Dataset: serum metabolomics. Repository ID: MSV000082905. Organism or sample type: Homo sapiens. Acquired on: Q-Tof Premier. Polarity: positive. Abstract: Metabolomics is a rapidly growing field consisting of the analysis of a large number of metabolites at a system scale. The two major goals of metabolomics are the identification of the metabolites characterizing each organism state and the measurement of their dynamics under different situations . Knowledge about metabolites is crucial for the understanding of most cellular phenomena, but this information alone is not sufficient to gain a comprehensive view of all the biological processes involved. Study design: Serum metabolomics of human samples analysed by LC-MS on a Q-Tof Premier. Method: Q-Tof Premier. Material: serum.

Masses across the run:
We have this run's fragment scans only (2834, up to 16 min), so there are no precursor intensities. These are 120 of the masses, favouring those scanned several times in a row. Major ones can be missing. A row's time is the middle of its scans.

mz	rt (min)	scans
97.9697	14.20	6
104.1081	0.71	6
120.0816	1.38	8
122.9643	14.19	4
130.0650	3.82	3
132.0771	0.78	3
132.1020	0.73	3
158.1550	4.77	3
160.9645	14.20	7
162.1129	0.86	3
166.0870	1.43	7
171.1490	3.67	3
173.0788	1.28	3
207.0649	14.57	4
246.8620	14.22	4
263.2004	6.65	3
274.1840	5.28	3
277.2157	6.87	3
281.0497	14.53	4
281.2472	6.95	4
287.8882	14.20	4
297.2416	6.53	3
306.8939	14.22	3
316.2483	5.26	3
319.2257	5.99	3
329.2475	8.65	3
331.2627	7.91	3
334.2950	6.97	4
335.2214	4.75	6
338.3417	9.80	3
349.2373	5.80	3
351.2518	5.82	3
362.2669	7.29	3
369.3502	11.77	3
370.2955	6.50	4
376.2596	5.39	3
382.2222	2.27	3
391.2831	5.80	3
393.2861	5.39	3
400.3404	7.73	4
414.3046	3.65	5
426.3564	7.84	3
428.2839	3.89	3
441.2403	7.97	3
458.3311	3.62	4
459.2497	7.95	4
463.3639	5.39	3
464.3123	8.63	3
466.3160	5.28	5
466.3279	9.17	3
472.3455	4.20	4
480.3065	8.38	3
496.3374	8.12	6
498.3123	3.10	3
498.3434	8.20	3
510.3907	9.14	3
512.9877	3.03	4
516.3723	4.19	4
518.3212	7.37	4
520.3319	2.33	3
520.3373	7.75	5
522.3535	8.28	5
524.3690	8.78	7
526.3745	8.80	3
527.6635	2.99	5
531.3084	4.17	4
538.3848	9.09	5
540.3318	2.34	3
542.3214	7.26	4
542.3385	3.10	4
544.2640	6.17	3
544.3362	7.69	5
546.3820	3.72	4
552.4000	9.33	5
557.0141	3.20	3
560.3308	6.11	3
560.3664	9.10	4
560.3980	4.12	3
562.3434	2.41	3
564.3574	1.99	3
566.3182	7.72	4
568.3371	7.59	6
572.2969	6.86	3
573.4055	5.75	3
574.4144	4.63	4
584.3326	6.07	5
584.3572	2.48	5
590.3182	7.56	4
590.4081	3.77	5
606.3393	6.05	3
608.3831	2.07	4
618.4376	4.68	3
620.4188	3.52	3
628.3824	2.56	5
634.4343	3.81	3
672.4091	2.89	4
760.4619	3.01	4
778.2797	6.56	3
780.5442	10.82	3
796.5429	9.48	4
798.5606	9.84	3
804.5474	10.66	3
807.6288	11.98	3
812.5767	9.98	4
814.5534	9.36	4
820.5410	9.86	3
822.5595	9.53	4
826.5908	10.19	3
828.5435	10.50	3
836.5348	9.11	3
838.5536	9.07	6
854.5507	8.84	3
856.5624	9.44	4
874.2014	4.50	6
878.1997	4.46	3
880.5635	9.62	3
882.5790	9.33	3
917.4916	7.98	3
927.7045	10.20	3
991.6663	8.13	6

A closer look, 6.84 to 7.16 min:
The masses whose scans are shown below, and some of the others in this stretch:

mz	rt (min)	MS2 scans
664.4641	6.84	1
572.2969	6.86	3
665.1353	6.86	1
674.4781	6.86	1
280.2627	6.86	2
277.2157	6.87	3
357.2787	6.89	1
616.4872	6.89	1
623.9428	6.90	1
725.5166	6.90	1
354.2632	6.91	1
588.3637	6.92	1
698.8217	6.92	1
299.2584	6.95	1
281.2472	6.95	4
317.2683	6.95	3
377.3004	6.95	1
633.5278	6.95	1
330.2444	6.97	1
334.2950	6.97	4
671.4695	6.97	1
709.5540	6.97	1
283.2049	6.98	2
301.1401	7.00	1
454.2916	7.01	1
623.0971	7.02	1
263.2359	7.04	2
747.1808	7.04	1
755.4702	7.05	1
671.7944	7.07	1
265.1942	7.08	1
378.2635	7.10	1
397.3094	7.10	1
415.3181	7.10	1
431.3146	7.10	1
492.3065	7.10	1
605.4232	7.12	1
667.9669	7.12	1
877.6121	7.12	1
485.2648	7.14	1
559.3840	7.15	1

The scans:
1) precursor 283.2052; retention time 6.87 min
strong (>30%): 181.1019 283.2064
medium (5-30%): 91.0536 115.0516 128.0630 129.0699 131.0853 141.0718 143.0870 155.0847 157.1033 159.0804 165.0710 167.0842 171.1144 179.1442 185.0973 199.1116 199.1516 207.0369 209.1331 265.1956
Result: Composition C20H27O+; not identified further. (p = 0.99).
Peak formulas, by exact mass:
  91.0536 C7H7+
  129.0699 C10H9+
  131.0853 C10H11+
  141.0718 C11H9+
  143.0870 C11H11+
  159.0804 C11H11O+
  179.1442 C12H19O+
  181.1019 C14H13+
  185.0973 C13H13O+ (C7H14 lost)
  199.1116 C14H15O+ (C6H12 lost)
  209.1331 C16H17+ (C4H10O lost)
  265.1956 C20H25+ (H2O lost)
  283.2064 C20H27O+ precursor

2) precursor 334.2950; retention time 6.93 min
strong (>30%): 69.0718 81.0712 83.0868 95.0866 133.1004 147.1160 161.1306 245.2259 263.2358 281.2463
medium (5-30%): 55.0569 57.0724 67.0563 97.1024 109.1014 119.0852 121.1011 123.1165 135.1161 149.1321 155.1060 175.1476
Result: Composition C18H40NO4+; not identified further. (p = 1.00). Class: Fatty Acyls.
Peak formulas, by exact mass:
  81.0712 C6H9+
  83.0868 C6H11+
  95.0866 C7H11+
  97.1024 C7H13+
  109.1014 C8H13+
  119.0852 C9H11+
  121.1011 C9H13+
  123.1165 C9H15+
  135.1161 C10H15+
  149.1321 C11H17+
  155.1060 C9H15O2+
  175.1476 C13H19+
  245.2259 C18H29+

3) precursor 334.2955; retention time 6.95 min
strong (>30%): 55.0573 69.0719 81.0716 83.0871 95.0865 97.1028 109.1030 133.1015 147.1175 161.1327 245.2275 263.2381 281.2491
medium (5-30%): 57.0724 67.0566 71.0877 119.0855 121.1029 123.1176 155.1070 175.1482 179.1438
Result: [M+NH4]+ of C18H36O4; probably 9,10-Dihydroxystearic acid, CCCCCCCCC(O)C(O)CCCCCCCC(=O)O or a near isomer. (p = 0.78). Class: Fatty Acyls.
Ranked candidates for C18H36O4 [M+NH4]+:
  9,10-Dihydroxystearic acid, CCCCCCCCC(O)C(O)CCCCCCCC(=O)O 0.34
  9,18-dihydroxyoctadecanoic acid, O=C(O)CCCCCCCC(O)CCCCCCCCCO 0.08
  8,10-dihydroxyoctadecanoic acid, CCCCCCCCC(O)CC(O)CCCCCCC(=O)O 0.04
  6,7-dihydroxyoctadecanoic acid, CCCCCCCCCCCC(O)C(O)CCCCC(=O)O 0.03
  10,18-dihydroxyoctadecanoic acid, O=C(O)CCCCCCCCC(O)CCCCCCCCO 0.03
  not listed 0.48
Peak formulas, by exact mass:
  81.0716 C6H9+
  83.0871 C6H11+
  95.0865 C7H11+
  97.1028 C7H13+
  109.1030 C8H13+
  119.0855 C9H11+
  121.1029 C9H13+
  123.1176 C9H15+
  133.1015 C10H13+
  147.1175 C11H15+
  155.1070 C9H15O2+
  161.1327 C12H17+
  175.1482 C13H19+
  179.1438 C12H19O+
  245.2275 C18H29+
  263.2381 C18H31O+
  281.2491 C18H33O2+ (2 H2O + NH3 lost)

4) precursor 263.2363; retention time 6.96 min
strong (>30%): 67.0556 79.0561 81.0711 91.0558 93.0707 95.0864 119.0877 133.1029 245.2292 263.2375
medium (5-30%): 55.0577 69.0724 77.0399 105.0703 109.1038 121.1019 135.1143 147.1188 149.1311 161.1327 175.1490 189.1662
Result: Composition C18H31O+; not identified further. (p = 1.00). Class: Fatty Acyls.
Peak formulas, by exact mass:
  67.0556 C5H7+
  77.0399 C6H5+
  81.0711 C6H9+
  91.0558 C7H7+
  93.0707 C7H9+
  95.0864 C7H11+
  105.0703 C8H9+
  121.1019 C9H13+
  133.1029 C10H13+
  147.1188 C11H15+
  161.1327 C12H17+
  175.1490 C13H19+ (C5H12O lost)
  189.1662 C14H21+ (C4H10O lost)
  245.2292 C18H29+ (H2O lost)
  263.2375 C18H31O+ precursor

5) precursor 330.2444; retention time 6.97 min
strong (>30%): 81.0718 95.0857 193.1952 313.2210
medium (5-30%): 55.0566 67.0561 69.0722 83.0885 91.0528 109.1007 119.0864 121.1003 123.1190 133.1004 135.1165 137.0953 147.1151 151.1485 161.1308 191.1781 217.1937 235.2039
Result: Mass differences fit NH3 to 313.2210. Fragments with one fitting formula: 119.0864 C9H11+, 95.0857 C7H11+.

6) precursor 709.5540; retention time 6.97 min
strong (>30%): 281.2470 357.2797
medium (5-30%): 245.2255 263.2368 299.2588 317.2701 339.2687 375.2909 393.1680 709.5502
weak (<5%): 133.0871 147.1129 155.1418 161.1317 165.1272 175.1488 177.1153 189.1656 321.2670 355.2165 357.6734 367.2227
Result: Tentative composition C42H77O8+. (p = 0.65).
Peak formulas, by exact mass:
  175.1488 C13H19+
  245.2255 C18H29+
  263.2368 C18H31O+
  281.2470 C18H33O2+
  299.2588 C18H35O3+
  317.2701 C18H37O4+
  339.2687 C24H35O+
  357.2797 C24H37O2+
  375.2909 C24H39O3+

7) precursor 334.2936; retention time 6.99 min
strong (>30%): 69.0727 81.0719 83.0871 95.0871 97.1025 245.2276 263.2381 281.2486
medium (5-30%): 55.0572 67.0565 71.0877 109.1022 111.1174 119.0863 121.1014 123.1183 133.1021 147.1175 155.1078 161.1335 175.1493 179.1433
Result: [M+NH4]+ of C18H36O4; probably 9,10-Dihydroxystearic acid, CCCCCCCCC(O)C(O)CCCCCCCC(=O)O or a near isomer. (p = 0.78). Class: Fatty Acyls.
Ranked candidates for C18H36O4 [M+NH4]+:
  9,10-Dihydroxystearic acid, CCCCCCCCC(O)C(O)CCCCCCCC(=O)O 0.34
  9,18-dihydroxyoctadecanoic acid, O=C(O)CCCCCCCC(O)CCCCCCCCCO 0.08
  8,10-dihydroxyoctadecanoic acid, CCCCCCCCC(O)CC(O)CCCCCCC(=O)O 0.04
  6,7-dihydroxyoctadecanoic acid, CCCCCCCCCCCC(O)C(O)CCCCC(=O)O 0.03
  10,18-dihydroxyoctadecanoic acid, O=C(O)CCCCCCCCC(O)CCCCCCCCO 0.03
  not listed 0.48
Peak formulas, by exact mass:
  83.0871 C6H11+
  95.0871 C7H11+
  97.1025 C7H13+
  109.1022 C8H13+
  111.1174 C8H15+
  119.0863 C9H11+
  121.1014 C9H13+
  123.1183 C9H15+
  133.1021 C10H13+
  147.1175 C11H15+
  155.1078 C9H15O2+
  161.1335 C12H17+
  175.1493 C13H19+
  179.1433 C12H19O+
  245.2276 C18H29+
  263.2381 C18H31O+
  281.2486 C18H33O2+ (2 H2O + NH3 lost)

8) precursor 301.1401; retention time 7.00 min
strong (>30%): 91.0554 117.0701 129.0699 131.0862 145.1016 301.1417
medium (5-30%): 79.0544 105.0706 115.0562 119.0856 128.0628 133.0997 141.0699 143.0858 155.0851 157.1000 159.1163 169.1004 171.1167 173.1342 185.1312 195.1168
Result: C16H22NaO4+; most likely C16H22O4 as [M+Na]+. No structure assigned. (p = 0.87).
Peak formulas, by exact mass:
  79.0544 C6H7+
  91.0554 C7H7+
  105.0706 C8H9+
  117.0701 C9H9+
  119.0856 C9H11+
  129.0699 C10H9+
  131.0862 C10H11+
  141.0699 C11H9+
  143.0858 C11H11+
  145.1016 C11H13+
  173.1342 C13H17+
  301.1417 C16H22NaO4+ precursor

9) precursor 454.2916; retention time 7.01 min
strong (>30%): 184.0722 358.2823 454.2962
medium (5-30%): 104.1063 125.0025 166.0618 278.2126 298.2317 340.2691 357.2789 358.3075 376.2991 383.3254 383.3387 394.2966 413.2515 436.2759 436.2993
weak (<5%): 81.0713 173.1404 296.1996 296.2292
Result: Level 3: LPC 13:0 | C21H44NO7P | [M+H]+. The spectrum gives chain length, not branching or attachment site.
Peak formulas, by exact mass:
  81.0713 C6H9+
  104.1063 C5H14NO+
  296.1996 C13H31NO4P+
  376.2991 C20H43NO3P+ (CH2O4 lost)
  454.2962 C21H45NO7P+ precursor

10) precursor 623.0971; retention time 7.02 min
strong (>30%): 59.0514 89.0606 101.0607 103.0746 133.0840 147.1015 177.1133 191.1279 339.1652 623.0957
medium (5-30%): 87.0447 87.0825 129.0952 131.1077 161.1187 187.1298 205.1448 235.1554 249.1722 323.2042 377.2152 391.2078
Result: Fragments with one fitting formula: 89.0606 C4H9O2+, 87.0447 C4H7O2+. Possible markers: 89.0606 (polyethylene glycol unit).

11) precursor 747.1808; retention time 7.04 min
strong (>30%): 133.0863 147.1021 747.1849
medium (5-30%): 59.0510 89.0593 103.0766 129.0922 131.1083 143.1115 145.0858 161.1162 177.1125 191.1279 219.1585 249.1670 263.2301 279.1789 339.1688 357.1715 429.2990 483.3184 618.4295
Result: Fragments with one fitting formula: 131.1083 C7H15O2+, 89.0593 C4H9O2+. Possible markers: 89.0593 (polyethylene glycol unit).

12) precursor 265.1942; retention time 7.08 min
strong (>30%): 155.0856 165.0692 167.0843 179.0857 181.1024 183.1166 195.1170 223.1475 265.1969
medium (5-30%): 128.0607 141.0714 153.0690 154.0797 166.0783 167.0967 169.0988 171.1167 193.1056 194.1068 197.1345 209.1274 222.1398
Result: Tentative composition C20H25+. (p = 0.80).
Peak formulas, by exact mass:
  141.0714 C11H9+
  155.0856 C12H11+
  165.0692 C13H9+
  171.1167 C13H15+ (C7H10 lost)
  179.0857 C14H11+ (C6H14 lost)
  181.1024 C14H13+ (C6H12 lost)
  183.1166 C14H15+ (C6H10 lost)
  195.1170 C15H15+ (C5H10 lost)
  197.1345 C15H17+ (C5H8 lost)
  223.1475 C17H19+ (C3H6 lost)
  265.1969 C20H25+ precursor

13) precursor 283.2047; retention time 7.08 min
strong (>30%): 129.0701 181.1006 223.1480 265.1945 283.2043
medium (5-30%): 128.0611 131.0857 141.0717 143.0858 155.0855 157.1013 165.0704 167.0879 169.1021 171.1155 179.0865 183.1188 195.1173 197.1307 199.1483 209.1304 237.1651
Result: Composition C20H27O+; not identified further. (p = 1.00).
Peak formulas, by exact mass:
  129.0701 C10H9+
  131.0857 C10H11+
  141.0717 C11H9+
  143.0858 C11H11+
  155.0855 C12H11+
  157.1013 C12H13+
  169.1021 C13H13+
  181.1006 C14H13+
  183.1188 C14H15+
  195.1173 C15H15+ (C5H12O lost)
  199.1483 C15H19+ (C5H8O lost)
  223.1480 C17H19+ (C3H8O lost)
  237.1651 C18H21+ (C2H6O lost)
  265.1945 C20H25+ (H2O lost)
  283.2043 C20H27O+ precursor

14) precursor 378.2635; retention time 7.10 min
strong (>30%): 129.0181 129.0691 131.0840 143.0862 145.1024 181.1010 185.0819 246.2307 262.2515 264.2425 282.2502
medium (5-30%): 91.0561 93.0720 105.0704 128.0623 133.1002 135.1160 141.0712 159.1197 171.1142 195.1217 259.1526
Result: Composition C22H36NO4+; not identified further.

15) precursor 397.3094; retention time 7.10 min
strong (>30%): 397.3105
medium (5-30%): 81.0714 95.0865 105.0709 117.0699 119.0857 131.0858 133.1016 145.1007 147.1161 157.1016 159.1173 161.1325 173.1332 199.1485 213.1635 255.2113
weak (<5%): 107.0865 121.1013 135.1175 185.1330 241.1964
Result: Composition C27H41O2+; not identified further. (p = 1.00). Class: Steroids and steroid derivatives.
Ranked candidates:
  3beta,7alpha-Dihydroxy-5-cholestenoate, CC(CCCC(C)C1CCC2C3C(O)C=C4CC(O)CCC4(C)C3CCC12C)C(=O)O as [M+H-2H2O]+ 0.22
  CC(CCCC(C)C1CCC2C3C=CC4=CC(O)CCC4(C)C3CCC12C)C(=O)O as [M+H-H2O]+ 0.04
  3beta,4beta-dihydroxycholest-5-en-26-oate, CC(CCCC(C)C1CCC2C3CC=C4C(O)C(O)CCC4(C)C3CCC12C)C(=O)O as [M+H-2H2O]+ 0.04
  not listed 0.70
Peak formulas, by exact mass:
  81.0714 C6H9+
  95.0865 C7H11+
  105.0709 C8H9+
  107.0865 C8H11+
  117.0699 C9H9+
  119.0857 C9H11+
  121.1013 C9H13+
  131.0858 C10H11+
  133.1016 C10H13+
  135.1175 C10H15+
  145.1007 C11H13+
  157.1016 C12H13+
  159.1173 C12H15+
  161.1325 C12H17+
  173.1332 C13H17+
  185.1330 C14H17+
  199.1485 C15H19+
  213.1635 C16H21+
  241.1964 C18H25+
  255.2113 C19H27+
  397.3105 C27H41O2+ precursor

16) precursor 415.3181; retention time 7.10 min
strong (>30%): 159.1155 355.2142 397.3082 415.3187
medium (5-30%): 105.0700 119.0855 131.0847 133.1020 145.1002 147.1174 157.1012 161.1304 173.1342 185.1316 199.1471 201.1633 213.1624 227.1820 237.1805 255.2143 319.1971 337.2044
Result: Composition C27H43O3+; not identified further. A better scan would help confirm this.

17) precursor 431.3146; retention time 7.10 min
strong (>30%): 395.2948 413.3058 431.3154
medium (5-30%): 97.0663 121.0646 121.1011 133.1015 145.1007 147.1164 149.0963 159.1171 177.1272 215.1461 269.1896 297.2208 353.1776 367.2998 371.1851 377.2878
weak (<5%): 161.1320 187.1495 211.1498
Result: [M+H]+ of C27H42O4; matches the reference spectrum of CC(CCCC(C)C1CCC2C3C(O)CC4=CC(=O)CCC4(C)C3CCC12C)C(=O)O. Could also be CC(CCCC(C)C1CCC2C3C(O)C=C4CC(=O)CCC4(C)C3CCC12C)C(=O)O. Belongs to Lipids and lipid-like molecules / Steroids and steroid derivatives.
Peak formulas, by exact mass:
  97.0663 C6H9O+
  121.1011 C9H13+
  133.1015 C10H13+
  145.1007 C11H13+
  147.1164 C11H15+
  149.0963 C10H13O+
  159.1171 C12H15+
  177.1272 C12H17O+
  187.1495 C14H19+
  211.1498 C16H19+
  269.1896 C19H25O+
  297.2208 C21H29O+
  367.2998 C26H39O+ (CH2O2 + H2O lost)
  377.2878 C27H37O+ (3 H2O lost)
  395.2948 C27H39O2+ (2 H2O lost)
  413.3058 C27H41O3+ (H2O lost)
  431.3154 C27H43O4+ precursor

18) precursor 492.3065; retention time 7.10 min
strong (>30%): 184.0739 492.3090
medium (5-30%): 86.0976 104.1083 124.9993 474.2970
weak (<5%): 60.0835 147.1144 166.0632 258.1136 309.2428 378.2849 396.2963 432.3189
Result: LPC 16:2, C24H46NO7P, [M+H]+; lysophosphatidylcholine by its class-specific fragments. The chain is known only by its carbons and double bonds.
Peak formulas, by exact mass:
  86.0976 C5H12N+
  104.1083 C5H14NO+
  124.9993 C2H6O4P+
  184.0739 C5H15NO4P+
  474.2970 C24H45NO6P+ (H2O lost)
  492.3090 C24H47NO7P+ precursor

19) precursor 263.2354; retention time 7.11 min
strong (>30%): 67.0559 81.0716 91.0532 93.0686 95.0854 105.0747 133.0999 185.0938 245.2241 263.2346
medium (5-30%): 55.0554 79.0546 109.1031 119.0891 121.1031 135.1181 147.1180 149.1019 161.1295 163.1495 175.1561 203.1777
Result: Fragments with one fitting formula: 79.0546 C6H7+, 55.0554 C4H7+.

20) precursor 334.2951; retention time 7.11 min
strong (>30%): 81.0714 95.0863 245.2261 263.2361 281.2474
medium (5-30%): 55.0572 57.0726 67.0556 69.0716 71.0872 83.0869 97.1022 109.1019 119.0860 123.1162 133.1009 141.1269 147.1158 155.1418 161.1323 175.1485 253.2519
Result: [M+NH4]+ of C18H36O4; probably 9,10-Dihydroxystearic acid, CCCCCCCCC(O)C(O)CCCCCCCC(=O)O or a near isomer. (p = 0.78). Class: Fatty Acyls.
Ranked candidates for C18H36O4 [M+NH4]+:
  9,10-Dihydroxystearic acid, CCCCCCCCC(O)C(O)CCCCCCCC(=O)O 0.34
  9,18-dihydroxyoctadecanoic acid, O=C(O)CCCCCCCC(O)CCCCCCCCCO 0.08
  8,10-dihydroxyoctadecanoic acid, CCCCCCCCC(O)CC(O)CCCCCCC(=O)O 0.04
  6,7-dihydroxyoctadecanoic acid, CCCCCCCCCCCC(O)C(O)CCCCC(=O)O 0.03
  10,18-dihydroxyoctadecanoic acid, O=C(O)CCCCCCCCC(O)CCCCCCCCO 0.03
  not listed 0.48
Peak formulas, by exact mass:
  67.0556 C5H7+
  69.0716 C5H9+
  71.0872 C5H11+
  81.0714 C6H9+
  83.0869 C6H11+
  95.0863 C7H11+
  97.1022 C7H13+
  109.1019 C8H13+
  119.0860 C9H11+
  123.1162 C9H15+
  133.1009 C10H13+
  141.1269 C9H17O+
  161.1323 C12H17+
  175.1485 C13H19+
  245.2261 C18H29+
  253.2519 C17H33O+
  263.2361 C18H31O+
  281.2474 C18H33O2+ (2 H2O + NH3 lost)

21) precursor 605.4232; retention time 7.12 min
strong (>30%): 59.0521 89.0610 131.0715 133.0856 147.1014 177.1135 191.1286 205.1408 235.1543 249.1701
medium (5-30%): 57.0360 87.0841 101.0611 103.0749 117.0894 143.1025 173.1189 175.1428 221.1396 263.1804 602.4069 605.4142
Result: Tentatively Polidocanol, CCCCCCCCCCCCOCCOCCOCCOCCOCCOCCOCCOCCOCCO or a related isomer (C30H62O10, [M+Na]+). (p = 0.58).
Peak formulas, by exact mass:
  89.0610 C4H9O2+
  101.0611 C5H9O2+
  103.0749 C5H11O2+
  131.0715 C6H11O3+
  133.0856 C6H13O3+
  147.1014 C7H15O3+
  173.1189 C9H17O3+
  177.1135 C8H17O4+
  191.1286 C9H19O4+
  221.1396 C10H21O5+
  235.1543 C11H23O5+
  249.1701 C12H25O5+

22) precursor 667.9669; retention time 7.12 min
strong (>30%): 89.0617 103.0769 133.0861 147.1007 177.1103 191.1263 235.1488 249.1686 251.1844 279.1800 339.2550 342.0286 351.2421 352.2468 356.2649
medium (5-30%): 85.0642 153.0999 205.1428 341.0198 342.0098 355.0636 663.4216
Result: Fragments with one fitting formula: 103.0769 C5H11O2+.

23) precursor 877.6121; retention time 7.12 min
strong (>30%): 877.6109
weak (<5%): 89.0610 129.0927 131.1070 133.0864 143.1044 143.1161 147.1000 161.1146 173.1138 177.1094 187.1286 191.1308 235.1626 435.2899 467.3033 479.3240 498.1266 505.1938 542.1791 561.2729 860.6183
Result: Fragments with one fitting formula: 129.0927 C7H13O2+, 89.0610 C4H9O2+. Possible markers: 89.0610 (polyethylene glycol unit).

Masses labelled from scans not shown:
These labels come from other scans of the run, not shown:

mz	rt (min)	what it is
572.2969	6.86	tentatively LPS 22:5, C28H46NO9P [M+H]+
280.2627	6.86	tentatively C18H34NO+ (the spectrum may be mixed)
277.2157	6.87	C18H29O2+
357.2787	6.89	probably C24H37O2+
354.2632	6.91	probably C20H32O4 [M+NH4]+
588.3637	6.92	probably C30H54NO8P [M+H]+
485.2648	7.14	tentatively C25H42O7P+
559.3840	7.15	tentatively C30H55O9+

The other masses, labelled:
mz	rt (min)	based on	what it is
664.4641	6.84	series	likely a PEG-type polymer or detergent, one of a series 44.026 Da apart in neutral mass
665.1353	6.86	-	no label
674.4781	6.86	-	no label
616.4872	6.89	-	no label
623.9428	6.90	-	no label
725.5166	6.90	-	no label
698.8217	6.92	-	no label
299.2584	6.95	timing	probably [M+H-H2O]+ of the molecule that gives 334.2950 (likely 9,10-Dihydroxystearic acid or an isomer)
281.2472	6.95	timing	probably [M+H-2H2O]+ of the molecule that gives 334.2950 (likely 9,10-Dihydroxystearic acid or an isomer)
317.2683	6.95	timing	probably [M+H]+ of the molecule that gives 334.2950 (likely 9,10-Dihydroxystearic acid or an isomer)
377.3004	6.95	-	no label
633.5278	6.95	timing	probably [2M+H]+ of the molecule that gives 334.2950 (likely 9,10-Dihydroxystearic acid or an isomer)
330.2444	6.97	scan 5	no label
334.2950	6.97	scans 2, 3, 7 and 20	likely 9,10-Dihydroxystearic acid or an isomer, C18H36O4 [M+NH4]+
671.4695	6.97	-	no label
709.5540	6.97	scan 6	tentatively C42H77O8+
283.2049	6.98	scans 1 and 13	C20H27O+
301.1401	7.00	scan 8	probably C16H22O4 [M+Na]+
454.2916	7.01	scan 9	LPC 13:0, C21H44NO7P [M+H]+
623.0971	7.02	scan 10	no label
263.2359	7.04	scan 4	C18H31O+
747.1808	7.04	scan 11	no label
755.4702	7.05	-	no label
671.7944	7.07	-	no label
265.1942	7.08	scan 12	tentatively C20H25+
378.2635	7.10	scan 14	probably C22H36NO4+
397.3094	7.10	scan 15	C27H41O2+
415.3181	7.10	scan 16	probably C27H43O3+
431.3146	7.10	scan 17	putatively CC(CCCC(C)C1CCC2C3C(O)CC4=CC(=O)CCC4(C)C3CCC12C)C(=O)O or an isomer, C27H42O4 [M+H]+
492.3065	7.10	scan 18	LPC 16:2, C24H46NO7P [M+H]+
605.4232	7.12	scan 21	tentatively Polidocanol or an isomer, C30H62O10 [M+Na]+, usually a lab contaminant
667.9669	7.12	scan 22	no label
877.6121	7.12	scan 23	no label

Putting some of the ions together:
- At 6.97 min, 5 masses probably come from one molecule, likely 9,10-Dihydroxystearic acid or an isomer (C18H36O4): 334.2950 [M+NH4]+, 317.2683 [M+H]+, 299.2584 [M+H-H2O]+, 281.2472 [M+H-2H2O]+ and 633.5278 [2M+H]+.